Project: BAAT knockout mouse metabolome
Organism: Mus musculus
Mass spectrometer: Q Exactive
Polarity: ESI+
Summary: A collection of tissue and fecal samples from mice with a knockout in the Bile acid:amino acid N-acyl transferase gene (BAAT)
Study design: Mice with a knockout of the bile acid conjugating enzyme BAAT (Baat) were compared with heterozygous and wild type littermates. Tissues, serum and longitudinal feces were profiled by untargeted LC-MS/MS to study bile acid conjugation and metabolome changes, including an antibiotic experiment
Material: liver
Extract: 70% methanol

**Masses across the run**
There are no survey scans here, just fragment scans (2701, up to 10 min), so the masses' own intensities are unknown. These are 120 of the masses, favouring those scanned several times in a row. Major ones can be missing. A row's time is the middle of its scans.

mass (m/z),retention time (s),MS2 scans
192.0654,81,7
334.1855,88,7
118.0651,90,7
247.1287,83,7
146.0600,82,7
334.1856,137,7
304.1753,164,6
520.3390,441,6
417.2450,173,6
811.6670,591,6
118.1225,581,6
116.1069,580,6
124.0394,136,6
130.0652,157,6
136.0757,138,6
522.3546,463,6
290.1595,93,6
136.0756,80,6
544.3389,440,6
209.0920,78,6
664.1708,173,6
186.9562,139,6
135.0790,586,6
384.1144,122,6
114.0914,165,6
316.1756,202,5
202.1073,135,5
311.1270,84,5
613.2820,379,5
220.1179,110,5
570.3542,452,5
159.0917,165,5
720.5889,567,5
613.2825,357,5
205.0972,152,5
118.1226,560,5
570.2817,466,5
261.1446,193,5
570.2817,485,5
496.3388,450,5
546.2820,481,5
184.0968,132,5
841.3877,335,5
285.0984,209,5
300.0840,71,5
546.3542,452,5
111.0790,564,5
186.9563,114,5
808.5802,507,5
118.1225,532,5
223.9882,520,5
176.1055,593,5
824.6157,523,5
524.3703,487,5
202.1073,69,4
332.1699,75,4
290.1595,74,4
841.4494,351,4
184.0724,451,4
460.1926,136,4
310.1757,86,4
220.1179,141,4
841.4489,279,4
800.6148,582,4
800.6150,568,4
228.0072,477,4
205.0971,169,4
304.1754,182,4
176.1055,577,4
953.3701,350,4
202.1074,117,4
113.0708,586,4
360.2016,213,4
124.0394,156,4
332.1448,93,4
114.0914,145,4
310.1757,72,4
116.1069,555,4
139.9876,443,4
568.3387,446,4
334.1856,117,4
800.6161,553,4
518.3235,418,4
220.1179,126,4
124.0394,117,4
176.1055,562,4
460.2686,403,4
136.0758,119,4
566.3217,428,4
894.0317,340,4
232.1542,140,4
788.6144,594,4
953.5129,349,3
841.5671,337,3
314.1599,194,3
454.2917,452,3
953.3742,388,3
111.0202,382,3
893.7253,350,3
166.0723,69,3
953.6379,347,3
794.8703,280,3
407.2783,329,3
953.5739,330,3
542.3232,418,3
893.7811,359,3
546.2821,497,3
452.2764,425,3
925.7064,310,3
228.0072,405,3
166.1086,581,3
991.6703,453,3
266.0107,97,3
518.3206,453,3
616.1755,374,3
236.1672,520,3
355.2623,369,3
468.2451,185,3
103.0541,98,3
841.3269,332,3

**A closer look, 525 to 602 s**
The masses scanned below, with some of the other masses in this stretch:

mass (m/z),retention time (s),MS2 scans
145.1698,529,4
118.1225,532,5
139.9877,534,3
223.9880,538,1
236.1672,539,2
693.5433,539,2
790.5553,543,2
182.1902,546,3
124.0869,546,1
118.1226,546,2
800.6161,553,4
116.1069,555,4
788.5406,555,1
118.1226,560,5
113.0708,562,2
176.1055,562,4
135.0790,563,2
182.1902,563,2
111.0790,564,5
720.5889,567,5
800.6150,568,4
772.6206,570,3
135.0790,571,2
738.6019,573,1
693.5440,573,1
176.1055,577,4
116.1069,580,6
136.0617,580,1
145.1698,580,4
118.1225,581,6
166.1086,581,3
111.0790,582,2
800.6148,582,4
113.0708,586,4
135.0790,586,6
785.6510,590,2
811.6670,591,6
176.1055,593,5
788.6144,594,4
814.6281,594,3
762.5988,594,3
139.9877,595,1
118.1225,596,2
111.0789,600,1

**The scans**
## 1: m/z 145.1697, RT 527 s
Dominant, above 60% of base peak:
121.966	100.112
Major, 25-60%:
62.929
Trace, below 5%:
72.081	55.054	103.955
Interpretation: C8H21N2+; most likely C8H20N2 as [M+H]+. No structure assigned. Some main peaks are unassigned, so the spectrum may be mixed.

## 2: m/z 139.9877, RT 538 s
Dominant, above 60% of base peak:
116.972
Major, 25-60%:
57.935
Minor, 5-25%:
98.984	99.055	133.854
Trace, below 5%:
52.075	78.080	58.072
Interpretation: Reads as inorganic or metal-containing ion. This scan alone may not settle the call. Estimated probability 0.78.

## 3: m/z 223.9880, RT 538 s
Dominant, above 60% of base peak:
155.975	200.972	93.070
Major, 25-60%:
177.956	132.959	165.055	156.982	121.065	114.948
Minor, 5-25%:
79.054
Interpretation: Reads as inorganic or metal-containing ion. Estimated probability 0.80.

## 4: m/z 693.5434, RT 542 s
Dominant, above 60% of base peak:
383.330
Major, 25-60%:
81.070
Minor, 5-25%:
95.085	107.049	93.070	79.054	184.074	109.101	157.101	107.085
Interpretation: Candidate ion formulas, none certain: C45H73O5+, score 0.78. Top candidate: [M+H]+ of C45H72O5. Assuming C45H73O5+: peaks explained: 383.330 C27H43O+, 157.101 C12H13+, 109.101 C8H13+, 107.085 C8H11+, 107.049 C7H7O+, 95.085 C7H11+, 93.070 C7H9+, 81.070 C6H9+, 79.054 C6H7+. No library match.

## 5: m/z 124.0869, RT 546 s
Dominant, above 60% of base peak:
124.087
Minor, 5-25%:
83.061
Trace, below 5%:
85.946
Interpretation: Ion formula C6H10N3+; adduct and structure open. This scan alone may not settle the call. Estimated probability 0.97.
Fragment ions:
  83.061 C4H7N2+ loss of C2H3N
  124.087 C6H10N3+ precursor

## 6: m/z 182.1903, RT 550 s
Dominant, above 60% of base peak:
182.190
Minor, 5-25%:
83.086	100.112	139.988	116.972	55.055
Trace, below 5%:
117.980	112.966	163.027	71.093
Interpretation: Ion formula C12H24N+; adduct and structure open. This scan alone may not settle the call. Estimated probability 0.98.
Fragment ions:
  55.055 C4H7+ loss of C8H17N
  83.086 C6H11+ loss of C6H13N
  100.112 C6H14N+ loss of C6H10
  182.190 C12H24N+ precursor

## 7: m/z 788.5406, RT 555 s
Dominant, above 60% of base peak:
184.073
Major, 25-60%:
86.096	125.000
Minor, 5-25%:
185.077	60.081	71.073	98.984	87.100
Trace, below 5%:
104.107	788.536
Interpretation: Likely the lipid PS 36:2 (C42H78NO10P, [M+H]+). Estimated probability 0.84.
Fragment ions:
  60.081 C3H10N+
  86.096 C5H12N+
  98.984 H4O4P+
  125.000 C2H6O4P+
  184.073 C5H15NO4P+
  788.536 C42H79NO10P+ precursor

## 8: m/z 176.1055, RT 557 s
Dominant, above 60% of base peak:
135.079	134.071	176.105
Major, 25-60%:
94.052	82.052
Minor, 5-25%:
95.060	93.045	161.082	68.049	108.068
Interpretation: Small ions: 161.082 C8H9N4+, 134.071 C7H8N3+, 68.049 C4H6N+. No confident formula. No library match.

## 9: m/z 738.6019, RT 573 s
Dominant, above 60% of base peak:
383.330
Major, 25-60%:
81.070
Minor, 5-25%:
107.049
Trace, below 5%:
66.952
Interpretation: Best ion formula, uncertain: C47H80NO5+. Estimated probability 0.72.
Fragment ions:
  81.070 C6H9+
  107.049 C7H7O+
  383.330 C27H43O+

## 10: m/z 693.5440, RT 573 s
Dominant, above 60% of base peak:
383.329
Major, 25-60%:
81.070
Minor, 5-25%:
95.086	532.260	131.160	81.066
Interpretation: Best ion formula, uncertain: C45H73O5+. Estimated probability 0.50.
Fragment ions:
  81.070 C6H9+
  95.086 C7H11+
  383.329 C27H43O+

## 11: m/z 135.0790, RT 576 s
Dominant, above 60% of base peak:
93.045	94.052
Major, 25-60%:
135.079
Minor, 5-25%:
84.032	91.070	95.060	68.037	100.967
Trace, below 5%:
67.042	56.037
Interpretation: Small ions: 95.060 C5H7N2+, 93.045 C5H5N2+. No confident formula. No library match.

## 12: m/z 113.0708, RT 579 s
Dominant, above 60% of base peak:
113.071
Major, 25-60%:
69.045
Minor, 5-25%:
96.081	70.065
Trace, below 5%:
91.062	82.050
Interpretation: Likely OCCn1ccnc1 (C5H8N2O, [M+H]+). Estimated probability 0.75.
Ranked candidates for C5H8N2O [M+H]+:
  OCCn1ccnc1 0.75
  other 0.25
Fragment ions:
  69.045 C3H5N2+ loss of C2H4O
  70.065 C4H8N+ loss of HNCO
  113.071 C5H9N2O+ precursor

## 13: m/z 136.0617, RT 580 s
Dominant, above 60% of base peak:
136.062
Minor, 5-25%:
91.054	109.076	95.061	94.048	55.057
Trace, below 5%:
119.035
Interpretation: Ion formula C5H6N5+; adduct and structure open.

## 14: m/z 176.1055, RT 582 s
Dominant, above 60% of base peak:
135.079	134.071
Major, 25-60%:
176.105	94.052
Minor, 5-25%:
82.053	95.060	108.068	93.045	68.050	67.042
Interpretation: Small ions: 134.071 C7H8N3+, 68.050 C4H6N+. No confident formula. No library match.

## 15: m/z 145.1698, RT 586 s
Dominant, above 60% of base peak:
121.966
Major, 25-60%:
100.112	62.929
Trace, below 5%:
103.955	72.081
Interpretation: C8H21N2+; most likely C8H20N2 as [M+H]+. No structure assigned. Some main peaks are unassigned, so the spectrum may be mixed.

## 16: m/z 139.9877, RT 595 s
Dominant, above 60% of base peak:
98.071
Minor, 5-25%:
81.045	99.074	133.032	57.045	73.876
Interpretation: No confident formula. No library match.

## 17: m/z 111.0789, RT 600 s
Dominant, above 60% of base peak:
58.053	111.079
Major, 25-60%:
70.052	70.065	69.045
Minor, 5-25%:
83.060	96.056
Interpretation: Small ions: 96.056 C4H6N3+, 83.060 C4H7N2+, 70.065 C4H8N+, 69.045 C3H5N2+. No confident formula. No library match.

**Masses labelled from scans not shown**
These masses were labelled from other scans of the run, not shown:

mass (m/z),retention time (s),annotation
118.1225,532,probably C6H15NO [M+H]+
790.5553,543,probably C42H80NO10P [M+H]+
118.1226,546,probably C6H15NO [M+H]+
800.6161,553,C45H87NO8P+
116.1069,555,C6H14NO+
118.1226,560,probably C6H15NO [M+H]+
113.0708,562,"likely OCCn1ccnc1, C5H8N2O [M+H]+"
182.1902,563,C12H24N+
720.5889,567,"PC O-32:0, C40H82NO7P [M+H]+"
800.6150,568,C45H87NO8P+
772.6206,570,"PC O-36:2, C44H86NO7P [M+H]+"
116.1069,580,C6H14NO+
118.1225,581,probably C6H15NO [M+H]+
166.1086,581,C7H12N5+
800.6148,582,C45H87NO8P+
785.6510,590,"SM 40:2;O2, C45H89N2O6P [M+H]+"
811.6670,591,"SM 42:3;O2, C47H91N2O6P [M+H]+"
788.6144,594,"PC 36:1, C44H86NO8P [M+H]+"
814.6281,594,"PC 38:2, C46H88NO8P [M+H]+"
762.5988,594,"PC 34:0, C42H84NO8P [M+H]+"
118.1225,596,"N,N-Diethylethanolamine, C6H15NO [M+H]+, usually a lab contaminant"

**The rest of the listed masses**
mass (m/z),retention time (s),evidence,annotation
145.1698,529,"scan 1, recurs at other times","probably C8H20N2 [M+H]+ (the spectrum may be mixed) (perhaps background, or a peak's tail)"
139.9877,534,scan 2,probably an inorganic or metal-containing ion
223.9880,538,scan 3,probably an inorganic or metal-containing ion
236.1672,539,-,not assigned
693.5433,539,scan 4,not assigned
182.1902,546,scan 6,probably C12H24N+
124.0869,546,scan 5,probably C6H10N3+
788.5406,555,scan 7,"likely PS 36:2, C42H78NO10P [M+H]+"
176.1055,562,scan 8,not assigned
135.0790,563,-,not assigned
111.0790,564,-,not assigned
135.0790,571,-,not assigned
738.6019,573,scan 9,tentatively C47H80NO5+
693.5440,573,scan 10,tentatively C45H73O5+
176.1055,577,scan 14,not assigned
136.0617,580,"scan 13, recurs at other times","probably C5H6N5+ (perhaps background, or a peak's tail)"
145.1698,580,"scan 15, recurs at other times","probably C8H20N2 [M+H]+ (the spectrum may be mixed) (perhaps background, or a peak's tail)"
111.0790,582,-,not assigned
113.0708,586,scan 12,"likely OCCn1ccnc1, C5H8N2O [M+H]+"
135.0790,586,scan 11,not assigned
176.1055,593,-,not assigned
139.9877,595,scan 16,not assigned
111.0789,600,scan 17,not assigned